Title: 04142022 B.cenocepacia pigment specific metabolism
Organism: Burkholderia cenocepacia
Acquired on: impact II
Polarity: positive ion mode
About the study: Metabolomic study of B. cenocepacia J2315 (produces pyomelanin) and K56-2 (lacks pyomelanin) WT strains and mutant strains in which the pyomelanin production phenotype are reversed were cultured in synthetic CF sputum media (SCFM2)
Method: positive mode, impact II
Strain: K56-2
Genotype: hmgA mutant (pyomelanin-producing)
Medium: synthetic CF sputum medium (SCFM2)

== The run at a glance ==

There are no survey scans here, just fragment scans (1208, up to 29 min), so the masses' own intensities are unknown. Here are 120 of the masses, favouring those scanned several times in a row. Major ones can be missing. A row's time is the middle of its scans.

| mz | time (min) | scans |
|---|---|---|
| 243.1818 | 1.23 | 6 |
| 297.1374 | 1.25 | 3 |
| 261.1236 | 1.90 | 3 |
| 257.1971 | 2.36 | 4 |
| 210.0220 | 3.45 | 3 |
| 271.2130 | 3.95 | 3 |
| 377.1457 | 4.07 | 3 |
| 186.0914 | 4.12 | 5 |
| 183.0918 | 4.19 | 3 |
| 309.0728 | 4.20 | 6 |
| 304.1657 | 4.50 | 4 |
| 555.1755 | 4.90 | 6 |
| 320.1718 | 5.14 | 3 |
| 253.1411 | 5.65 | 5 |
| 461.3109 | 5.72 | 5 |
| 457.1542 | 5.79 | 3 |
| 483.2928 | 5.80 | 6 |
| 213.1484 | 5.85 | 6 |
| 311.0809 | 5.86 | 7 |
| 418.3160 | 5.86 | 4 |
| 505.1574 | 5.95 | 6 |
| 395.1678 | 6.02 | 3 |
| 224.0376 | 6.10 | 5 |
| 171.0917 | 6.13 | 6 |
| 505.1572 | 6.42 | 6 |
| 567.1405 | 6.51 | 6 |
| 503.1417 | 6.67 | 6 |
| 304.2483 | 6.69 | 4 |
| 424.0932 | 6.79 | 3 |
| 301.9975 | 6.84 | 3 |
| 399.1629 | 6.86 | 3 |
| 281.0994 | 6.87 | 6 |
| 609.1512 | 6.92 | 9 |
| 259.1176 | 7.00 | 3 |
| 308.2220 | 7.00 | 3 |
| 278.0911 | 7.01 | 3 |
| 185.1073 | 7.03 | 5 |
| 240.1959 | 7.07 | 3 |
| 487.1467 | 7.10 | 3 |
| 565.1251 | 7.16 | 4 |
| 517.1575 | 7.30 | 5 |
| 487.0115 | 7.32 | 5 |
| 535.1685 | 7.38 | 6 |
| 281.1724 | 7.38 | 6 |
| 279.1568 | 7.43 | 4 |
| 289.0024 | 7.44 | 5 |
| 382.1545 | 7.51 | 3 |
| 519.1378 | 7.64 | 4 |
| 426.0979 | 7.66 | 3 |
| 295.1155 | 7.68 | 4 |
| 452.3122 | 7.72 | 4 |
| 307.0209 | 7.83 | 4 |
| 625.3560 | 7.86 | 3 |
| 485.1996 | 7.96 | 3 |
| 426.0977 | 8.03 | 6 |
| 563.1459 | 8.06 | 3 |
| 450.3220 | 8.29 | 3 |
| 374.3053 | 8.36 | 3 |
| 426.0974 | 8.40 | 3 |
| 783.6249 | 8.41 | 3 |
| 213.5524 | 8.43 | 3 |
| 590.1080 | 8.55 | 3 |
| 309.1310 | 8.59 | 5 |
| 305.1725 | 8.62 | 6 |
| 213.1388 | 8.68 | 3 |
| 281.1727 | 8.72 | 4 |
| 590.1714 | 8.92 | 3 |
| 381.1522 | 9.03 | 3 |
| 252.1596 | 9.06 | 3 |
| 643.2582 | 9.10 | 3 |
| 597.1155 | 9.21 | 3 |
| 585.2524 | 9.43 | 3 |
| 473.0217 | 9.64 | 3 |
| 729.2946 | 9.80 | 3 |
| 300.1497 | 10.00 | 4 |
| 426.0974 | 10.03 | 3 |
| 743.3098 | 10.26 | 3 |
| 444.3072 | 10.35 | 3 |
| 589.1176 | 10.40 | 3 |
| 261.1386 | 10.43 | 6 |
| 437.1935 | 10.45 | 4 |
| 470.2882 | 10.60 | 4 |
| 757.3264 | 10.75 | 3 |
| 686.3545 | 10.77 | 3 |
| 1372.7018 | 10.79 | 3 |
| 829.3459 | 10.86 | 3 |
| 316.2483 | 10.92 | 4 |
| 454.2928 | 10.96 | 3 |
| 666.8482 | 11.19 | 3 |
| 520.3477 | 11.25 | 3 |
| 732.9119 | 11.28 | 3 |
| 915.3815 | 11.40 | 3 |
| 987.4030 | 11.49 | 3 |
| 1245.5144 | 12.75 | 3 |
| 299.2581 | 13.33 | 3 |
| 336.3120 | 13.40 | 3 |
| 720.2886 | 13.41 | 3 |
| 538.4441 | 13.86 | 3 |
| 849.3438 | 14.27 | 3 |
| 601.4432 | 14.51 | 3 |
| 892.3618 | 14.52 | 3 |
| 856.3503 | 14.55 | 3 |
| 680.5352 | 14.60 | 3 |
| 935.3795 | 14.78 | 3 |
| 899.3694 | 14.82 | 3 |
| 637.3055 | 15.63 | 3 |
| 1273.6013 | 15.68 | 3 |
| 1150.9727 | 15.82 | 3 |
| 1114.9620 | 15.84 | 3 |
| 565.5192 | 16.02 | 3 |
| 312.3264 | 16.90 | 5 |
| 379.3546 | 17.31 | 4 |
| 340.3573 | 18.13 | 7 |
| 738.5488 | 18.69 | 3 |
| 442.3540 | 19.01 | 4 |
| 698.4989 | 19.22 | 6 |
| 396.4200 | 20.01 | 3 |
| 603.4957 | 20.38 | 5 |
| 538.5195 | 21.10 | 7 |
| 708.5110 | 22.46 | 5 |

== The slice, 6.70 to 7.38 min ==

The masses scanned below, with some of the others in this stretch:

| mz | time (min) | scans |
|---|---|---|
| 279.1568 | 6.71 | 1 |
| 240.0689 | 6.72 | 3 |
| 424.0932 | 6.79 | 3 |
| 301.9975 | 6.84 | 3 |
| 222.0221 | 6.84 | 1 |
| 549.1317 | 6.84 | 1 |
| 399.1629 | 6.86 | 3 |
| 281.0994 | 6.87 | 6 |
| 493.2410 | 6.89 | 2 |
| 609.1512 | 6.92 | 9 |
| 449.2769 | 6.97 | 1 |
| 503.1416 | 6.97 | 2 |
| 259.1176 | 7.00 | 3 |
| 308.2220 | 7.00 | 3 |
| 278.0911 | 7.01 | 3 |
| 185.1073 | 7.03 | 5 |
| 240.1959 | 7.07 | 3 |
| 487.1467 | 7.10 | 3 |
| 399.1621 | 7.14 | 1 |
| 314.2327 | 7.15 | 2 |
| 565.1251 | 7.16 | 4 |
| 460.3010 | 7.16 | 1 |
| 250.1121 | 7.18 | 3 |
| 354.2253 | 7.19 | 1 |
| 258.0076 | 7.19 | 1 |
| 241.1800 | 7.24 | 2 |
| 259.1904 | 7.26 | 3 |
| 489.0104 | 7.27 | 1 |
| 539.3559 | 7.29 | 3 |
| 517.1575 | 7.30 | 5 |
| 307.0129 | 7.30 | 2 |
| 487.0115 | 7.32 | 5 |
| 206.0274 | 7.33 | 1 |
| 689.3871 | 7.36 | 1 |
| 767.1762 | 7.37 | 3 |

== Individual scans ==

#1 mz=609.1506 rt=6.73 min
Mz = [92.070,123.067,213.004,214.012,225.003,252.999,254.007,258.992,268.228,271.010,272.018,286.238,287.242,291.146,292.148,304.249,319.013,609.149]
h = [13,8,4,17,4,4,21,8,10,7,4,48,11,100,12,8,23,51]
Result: Low-mass fragments fit 123.067 C5H7N4+, 92.070 C3H10NO2+.

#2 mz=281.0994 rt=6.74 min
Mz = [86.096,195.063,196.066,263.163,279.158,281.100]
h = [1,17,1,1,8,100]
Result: Likely formula C12H18O6 ([M+Na]+, ion C12H18NaO6+).
Possible structures for C12H18O6 [M+Na]+ (probability): CC(=O)C1(C)CC2(O)OC(C)(C(C)=O)OC2(C)O1: 0.16 | 4,8,12-trimethyl-1,5,9-trioxacyclododecane-2,6,10-trione, CC1CC(=O)OC(C)CC(=O)OC(C)CC(=O)O1: 0.08 | other: 0.76
Peak formulas, by exact mass: 281.100 = C12H18NaO6+ precursor | 195.063 = C8H12NaO4+

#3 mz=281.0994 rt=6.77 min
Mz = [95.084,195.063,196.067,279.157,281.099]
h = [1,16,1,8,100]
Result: Likely formula C12H18O6 ([M+Na]+, ion C12H18NaO6+).
Possible structures for C12H18O6 [M+Na]+ (probability): CC(=O)C1(C)CC2(O)OC(C)(C(C)=O)OC2(C)O1: 0.16 | 4,8,12-trimethyl-1,5,9-trioxacyclododecane-2,6,10-trione, CC1CC(=O)OC(C)CC(=O)OC(C)CC(=O)O1: 0.08 | other: 0.76
Peak formulas, by exact mass: 281.099 = C12H18NaO6+ precursor | 195.063 = C8H12NaO4+

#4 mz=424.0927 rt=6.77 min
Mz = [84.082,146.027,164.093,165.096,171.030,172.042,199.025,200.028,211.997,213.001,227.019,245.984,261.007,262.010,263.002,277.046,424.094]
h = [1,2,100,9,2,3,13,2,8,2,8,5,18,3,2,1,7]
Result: Low-mass fragments fit 164.093 C7H10N5+. Candidate ion formulas, none certain: C16H18N5O7S+ 0.13.

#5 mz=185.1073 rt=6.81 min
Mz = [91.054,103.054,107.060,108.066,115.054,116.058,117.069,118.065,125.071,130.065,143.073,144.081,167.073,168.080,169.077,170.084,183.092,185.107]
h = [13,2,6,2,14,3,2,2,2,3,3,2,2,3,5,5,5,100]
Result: Likely formula C12H12N2 ([M+H]+, ion C12H13N2+).
Possible structures for C12H12N2 [M+H]+ (probability): 2-benzyl-5-methylpyrazine, Cc1cnc(Cc2ccccc2)cn1: 0.20 | 2-benzyl-3-methylpyrazine, Cc1nccnc1Cc1ccccc1: 0.16 | 2-benzyl-6-methylpyrazine, Cc1cncc(Cc2ccccc2)n1: 0.03 | other: 0.61
Peak formulas, by exact mass: 185.107 = C12H13N2+ precursor | 170.084 = C11H10N2+• | 168.080 = C12H10N+ | 167.073 = C12H9N+• | 144.081 = C10H10N+ | 143.073 = C10H9N+• | 130.065 = C9H8N+ | 118.065 = C8H8N+ | 115.054 = C9H7+ | 107.060 = C6H7N2+ | 103.054 = C8H7+ | 91.054 = C7H7+

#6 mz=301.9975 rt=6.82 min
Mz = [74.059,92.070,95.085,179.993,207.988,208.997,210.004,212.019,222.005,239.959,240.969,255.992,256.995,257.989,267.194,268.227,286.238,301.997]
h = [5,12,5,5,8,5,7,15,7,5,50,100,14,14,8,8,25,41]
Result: Likely metal adduct ion.

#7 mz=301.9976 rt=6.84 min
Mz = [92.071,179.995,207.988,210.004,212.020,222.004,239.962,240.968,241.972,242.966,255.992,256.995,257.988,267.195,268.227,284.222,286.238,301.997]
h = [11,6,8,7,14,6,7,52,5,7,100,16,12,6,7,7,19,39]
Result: Likely metal adduct ion.

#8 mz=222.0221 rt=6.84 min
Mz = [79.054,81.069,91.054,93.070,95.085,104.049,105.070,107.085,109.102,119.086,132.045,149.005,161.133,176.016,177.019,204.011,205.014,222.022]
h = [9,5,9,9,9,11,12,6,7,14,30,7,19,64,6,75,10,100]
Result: Likely Aeruginoic acid, O=C(O)c1csc(-c2ccccc2O)n1 (C10H7NO3S, [M+H]+). Likely class: Azoles.
Possible structures for C10H7NO3S [M+H]+ (probability): Aeruginoic acid, O=C(O)c1csc(-c2ccccc2O)n1: 0.74 | other: 0.26
Peak formulas, by exact mass: 222.022 = C10H8NO3S+ precursor | 204.011 = C10H6NO2S+ | 176.016 = C9H6NOS+ | 149.005 = C8H5OS+ | 132.045 = C8H6NO+ | 104.049 = C7H6N+ | 91.054 = C7H7+

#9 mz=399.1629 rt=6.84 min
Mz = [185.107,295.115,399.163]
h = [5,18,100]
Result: Likely formula C17H28O9 ([M+Na]+, ion C17H28NaO9+). Likely class: Carboxylic acids and derivatives. A better scan would help confirm this.
Possible structures for C17H28O9 [M+Na]+ (probability): COC(=O)CC(C)OC(=O)CC(C)OC(=O)CC(C)OC(=O)CC(C)O (in silico): 0.15 | other: 0.85
Peak formulas, by exact mass: 399.163 = C17H28NaO9+ precursor | 295.115 = C13H20NaO6+

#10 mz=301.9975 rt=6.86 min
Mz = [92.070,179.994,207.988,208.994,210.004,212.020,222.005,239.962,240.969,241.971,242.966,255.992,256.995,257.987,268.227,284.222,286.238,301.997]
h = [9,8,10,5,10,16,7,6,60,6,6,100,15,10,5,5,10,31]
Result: Likely metal adduct ion.

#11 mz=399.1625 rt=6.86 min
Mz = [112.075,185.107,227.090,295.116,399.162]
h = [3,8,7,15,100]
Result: Likely formula C17H28O9 ([M+Na]+, ion C17H28NaO9+). Likely class: Carboxylic acids and derivatives.
Possible structures for C17H28O9 [M+Na]+ (probability): COC(=O)CC(C)OC(=O)CC(C)OC(=O)CC(C)OC(=O)CC(C)O (in silico): 0.17 | other: 0.83
Peak formulas, by exact mass: 399.162 = C17H28NaO9+ precursor | 295.116 = C13H20NaO6+ | 227.090 = C9H16NaO5+

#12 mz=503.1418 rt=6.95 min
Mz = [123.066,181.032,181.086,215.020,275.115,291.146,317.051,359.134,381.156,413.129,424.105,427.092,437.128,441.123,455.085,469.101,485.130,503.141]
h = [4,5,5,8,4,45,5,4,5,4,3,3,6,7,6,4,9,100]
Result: Precursor loses H2O to 485.130. Low-mass fragments fit 123.066 C5H7N4+. Candidate ion formulas, none certain: C23H27N4O5S2+ 0.10.

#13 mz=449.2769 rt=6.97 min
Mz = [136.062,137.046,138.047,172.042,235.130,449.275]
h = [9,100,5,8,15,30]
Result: Low-mass fragments fit 137.046 C5H5N4O+, 136.062 C5H6N5+.

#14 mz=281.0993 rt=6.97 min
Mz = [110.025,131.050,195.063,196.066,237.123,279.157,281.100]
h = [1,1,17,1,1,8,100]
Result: Likely formula C12H18O6 ([M+Na]+, ion C12H18NaO6+).
Possible structures for C12H18O6 [M+Na]+ (probability): CC(=O)C1(C)CC2(O)OC(C)(C(C)=O)OC2(C)O1: 0.16 | 4,8,12-trimethyl-1,5,9-trioxacyclododecane-2,6,10-trione, CC1CC(=O)OC(C)CC(=O)OC(C)CC(=O)O1: 0.08 | other: 0.76
Peak formulas, by exact mass: 281.100 = C12H18NaO6+ precursor | 195.063 = C8H12NaO4+ | 131.050 = C9H7O+

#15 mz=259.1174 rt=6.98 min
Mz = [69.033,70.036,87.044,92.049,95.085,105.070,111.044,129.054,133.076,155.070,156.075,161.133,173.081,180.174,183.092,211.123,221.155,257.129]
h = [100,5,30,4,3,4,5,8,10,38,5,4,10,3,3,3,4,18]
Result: Likely formula C12H18O6 ([M+H]+, ion C12H19O6+).
Possible structures for C12H18O6 [M+H]+ (probability): 4,8,12-trimethyl-1,5,9-trioxacyclododecane-2,6,10-trione, CC1CC(=O)OC(C)CC(=O)OC(C)CC(=O)O1: 0.08 | 3,8,12-trimethyl-1,5,9-trioxacyclododecane-2,6,10-trione, CC1CC(=O)OCC(C)C(=O)OC(C)CC(=O)O1: 0.05 | 3-[3-[(Z)-but-2-enoyl]oxybutanoyloxy]butanoic acid, CC=CC(=O)OC(C)CC(=O)OC(C)CC(=O)O: 0.04 | other: 0.83
Peak formulas, by exact mass: 173.081 = C8H13O4+ | 155.070 = C8H11O3+ | 129.054 = C6H9O3+ | 111.044 = C6H7O2+ | 87.044 = C4H7O2+ | 69.033 = C4H5O+

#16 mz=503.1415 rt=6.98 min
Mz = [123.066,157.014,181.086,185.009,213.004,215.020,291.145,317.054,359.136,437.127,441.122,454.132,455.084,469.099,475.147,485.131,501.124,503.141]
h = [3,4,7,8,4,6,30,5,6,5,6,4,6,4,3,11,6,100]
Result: Precursor loses H2O to 485.131, CO to 475.147. Candidate ion formulas, none certain: C21H21F2N8O3S+ 0.73; C23H27N4O5S2+ 0.26. The first would be C21H20F2N8O3S as [M+H]+. Under C21H21F2N8O3S+: assigned product ions: 485.131 C21H19F2N8O2S+, 475.147 C20H21F2N8O2S+, 469.099 C20H15F2N8O2S+, 455.084 C19H13F2N8O2S+, 441.122 C19H15F2N8O3+, 437.127 C20H15F2N8O2+, 291.145 C14H19N4O3+, 213.004 C7H3F2N4S+, 123.066 C5H7N4+.

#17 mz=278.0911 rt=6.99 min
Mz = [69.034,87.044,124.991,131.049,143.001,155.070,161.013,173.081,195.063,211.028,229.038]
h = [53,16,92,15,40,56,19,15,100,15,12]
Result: Low-mass fragments fit 173.081 C8H13O4+, 155.070 C8H11O3+, 87.044 C4H7O2+, 69.034 C4H5O+.

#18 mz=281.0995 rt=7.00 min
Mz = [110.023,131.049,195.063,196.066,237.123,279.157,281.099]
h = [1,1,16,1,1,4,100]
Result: Likely formula C12H18O6 ([M+Na]+, ion C12H18NaO6+).
Possible structures for C12H18O6 [M+Na]+ (probability): CC(=O)C1(C)CC2(O)OC(C)(C(C)=O)OC2(C)O1: 0.16 | 4,8,12-trimethyl-1,5,9-trioxacyclododecane-2,6,10-trione, CC1CC(=O)OC(C)CC(=O)OC(C)CC(=O)O1: 0.08 | other: 0.76
Peak formulas, by exact mass: 281.099 = C12H18NaO6+ precursor | 195.063 = C8H12NaO4+ | 131.049 = C9H7O+

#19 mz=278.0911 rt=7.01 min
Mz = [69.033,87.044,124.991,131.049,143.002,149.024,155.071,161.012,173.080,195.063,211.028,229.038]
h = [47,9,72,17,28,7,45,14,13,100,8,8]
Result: Low-mass fragments fit 155.071 C8H11O3+, 87.044 C4H7O2+, 69.033 C4H5O+.

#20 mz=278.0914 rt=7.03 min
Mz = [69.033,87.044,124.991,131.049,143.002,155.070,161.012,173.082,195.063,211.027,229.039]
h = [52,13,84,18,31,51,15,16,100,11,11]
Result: Low-mass fragments fit 155.070 C8H11O3+, 87.044 C4H7O2+, 69.033 C4H5O+.

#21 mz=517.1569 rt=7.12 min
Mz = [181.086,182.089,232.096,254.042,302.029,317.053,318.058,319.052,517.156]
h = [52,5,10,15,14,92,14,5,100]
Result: Likely formula C24H28N4O5S2 ([M+H]+, ion C24H29N4O5S2+).
Peak formulas, by exact mass: 517.156 = C24H29N4O5S2+ precursor | 319.052 = C10H15N4O4S2+ | 317.053 = C14H13N4OS2+ | 302.029 = C13H10N4OS2+• | 254.042 = C10H12N3OS2+ | 232.096 = C13H14NO3+ | 181.086 = C10H13O3+

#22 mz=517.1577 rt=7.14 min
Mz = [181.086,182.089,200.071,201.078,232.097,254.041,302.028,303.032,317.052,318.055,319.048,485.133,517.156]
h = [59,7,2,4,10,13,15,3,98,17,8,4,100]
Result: Likely formula C24H28N4O5S2 ([M+H]+, ion C24H29N4O5S2+).
Peak formulas, by exact mass: 517.156 = C24H29N4O5S2+ precursor | 317.052 = C14H13N4OS2+ | 254.041 = C10H12N3OS2+ | 232.097 = C13H14NO3+ | 181.086 = C10H13O3+

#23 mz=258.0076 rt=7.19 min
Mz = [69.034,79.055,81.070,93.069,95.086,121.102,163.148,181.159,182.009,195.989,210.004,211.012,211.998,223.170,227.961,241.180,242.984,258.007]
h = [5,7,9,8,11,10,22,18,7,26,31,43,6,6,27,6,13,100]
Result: Likely formula C10H11NOS3 ([M+H]+, ion C10H12NOS3+).
Possible structures for C10H11NOS3 [M+H]+ (probability): CSc1ccc(SC)c2c1NC(=O)CS2 (in silico): 0.07 | 6-methoxy-2,5-bis(methylsulfanyl)-1,3-benzothiazole, COc1cc2sc(SC)nc2cc1SC: 0.07 | other: 0.86
Peak formulas, by exact mass: 258.007 = C10H12NOS3+ precursor | 242.984 = C9H9NOS3+• | 227.961 = C8H6NOS3+ | 211.012 = C9H9NOS2+• | 210.004 = C9H8NOS2+ | 195.989 = C8H6NOS2+ | 182.009 = C8H8NS2+ | 95.086 = C7H11+ | 93.069 = C7H9+ | 81.070 = C6H9+ | 79.055 = C6H7+ | 69.034 = C4H5O+

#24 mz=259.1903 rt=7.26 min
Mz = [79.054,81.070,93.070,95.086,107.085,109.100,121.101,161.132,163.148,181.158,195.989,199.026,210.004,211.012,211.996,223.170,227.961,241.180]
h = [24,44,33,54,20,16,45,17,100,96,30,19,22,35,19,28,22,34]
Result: Likely formula C14H26O4 ([M+H]+, ion C14H27O4+).
Peak formulas, by exact mass: 241.180 = C14H25O3+ | 223.170 = C14H23O2+ | 181.158 = C12H21O+ | 163.148 = C12H19+ | 161.132 = C12H17+ | 121.101 = C9H13+ | 109.100 = C8H13+ | 107.085 = C8H11+ | 95.086 = C7H11+ | 93.070 = C7H9+ | 81.070 = C6H9+ | 79.054 = C6H7+

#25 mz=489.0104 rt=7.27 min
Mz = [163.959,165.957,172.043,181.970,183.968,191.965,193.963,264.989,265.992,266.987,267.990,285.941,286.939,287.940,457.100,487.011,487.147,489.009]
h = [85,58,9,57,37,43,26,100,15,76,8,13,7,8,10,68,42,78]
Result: Unknown.

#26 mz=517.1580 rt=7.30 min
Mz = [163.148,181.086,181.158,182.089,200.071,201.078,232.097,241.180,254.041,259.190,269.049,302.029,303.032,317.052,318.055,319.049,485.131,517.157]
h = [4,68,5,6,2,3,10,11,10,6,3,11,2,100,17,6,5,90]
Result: Ion formula probably C24H29N4O5S2+.
Peak formulas, by exact mass: 517.157 = C24H29N4O5S2+ precursor | 485.131 = C23H25N4O4S2+ | 319.049 = C13H11N4O4S+ | 317.052 = C14H13N4OS2+ | 254.041 = C10H12N3OS2+ | 232.097 = C13H14NO3+ | 181.158 = C12H21O+ | 181.086 = C10H13O3+ | 163.148 = C12H19+

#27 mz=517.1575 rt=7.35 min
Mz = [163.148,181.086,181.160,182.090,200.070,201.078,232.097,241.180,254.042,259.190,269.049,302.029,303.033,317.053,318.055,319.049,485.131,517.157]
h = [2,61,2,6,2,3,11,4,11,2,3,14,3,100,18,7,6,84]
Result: Likely formula C24H28N4O5S2 ([M+H]+, ion C24H29N4O5S2+).
Peak formulas, by exact mass: 517.157 = C24H29N4O5S2+ precursor | 485.131 = C23H25N4O4S2+ | 319.049 = C13H11N4O4S+ | 317.053 = C14H13N4OS2+ | 302.029 = C15H12NO2S2+ | 254.042 = C10H12N3OS2+ | 232.097 = C13H14NO3+ | 181.086 = C10H13O3+

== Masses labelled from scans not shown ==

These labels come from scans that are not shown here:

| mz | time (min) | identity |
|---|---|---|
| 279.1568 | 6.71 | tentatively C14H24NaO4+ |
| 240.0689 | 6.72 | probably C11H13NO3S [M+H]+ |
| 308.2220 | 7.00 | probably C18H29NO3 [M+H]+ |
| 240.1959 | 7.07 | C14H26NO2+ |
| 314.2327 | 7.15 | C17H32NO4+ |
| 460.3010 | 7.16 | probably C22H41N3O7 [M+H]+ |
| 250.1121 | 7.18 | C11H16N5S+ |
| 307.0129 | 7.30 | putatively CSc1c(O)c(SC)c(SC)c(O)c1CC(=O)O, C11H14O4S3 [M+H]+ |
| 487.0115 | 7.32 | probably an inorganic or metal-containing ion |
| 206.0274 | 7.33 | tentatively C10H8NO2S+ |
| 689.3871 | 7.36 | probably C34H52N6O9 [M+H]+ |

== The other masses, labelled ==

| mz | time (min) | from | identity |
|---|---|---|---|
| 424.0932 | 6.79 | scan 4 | unlabelled |
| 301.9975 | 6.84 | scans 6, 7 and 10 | probably a metal adduct ion |
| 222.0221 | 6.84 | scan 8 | likely Aeruginoic acid, C10H7NO3S [M+H]+ |
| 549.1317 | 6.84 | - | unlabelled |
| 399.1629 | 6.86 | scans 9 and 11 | probably C17H28O9 [M+Na]+ |
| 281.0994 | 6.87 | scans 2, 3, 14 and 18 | probably C12H18O6 [M+Na]+ |
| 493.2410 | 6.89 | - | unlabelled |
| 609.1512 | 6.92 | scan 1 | unlabelled |
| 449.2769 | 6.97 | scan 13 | unlabelled |
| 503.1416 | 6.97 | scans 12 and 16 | unlabelled |
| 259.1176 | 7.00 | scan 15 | probably C12H18O6 [M+H]+ |
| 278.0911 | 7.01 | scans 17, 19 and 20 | unlabelled |
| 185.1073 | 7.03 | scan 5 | probably C12H12N2 [M+H]+ |
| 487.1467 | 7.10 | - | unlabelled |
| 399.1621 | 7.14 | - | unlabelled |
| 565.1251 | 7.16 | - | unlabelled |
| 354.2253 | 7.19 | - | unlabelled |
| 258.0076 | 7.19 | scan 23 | probably C10H11NOS3 [M+H]+ |
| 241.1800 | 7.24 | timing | probably [M+H-H2O]+ of the molecule that gives 259.1904 (C14H26O4) |
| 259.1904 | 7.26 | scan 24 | probably C14H26O4 [M+H]+ |
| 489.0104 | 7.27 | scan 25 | unlabelled |
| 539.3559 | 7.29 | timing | probably [2M+Na]+ of the molecule that gives 259.1904 (C14H26O4) |
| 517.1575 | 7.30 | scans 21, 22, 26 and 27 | probably C24H28N4O5S2 [M+H]+ |
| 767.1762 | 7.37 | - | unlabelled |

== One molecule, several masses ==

- At 7.26 min, 3 masses probably come from one molecule, C14H26O4: 259.1904 [M+H]+, 241.1800 [M+H-H2O]+ and 539.3559 [2M+Na]+.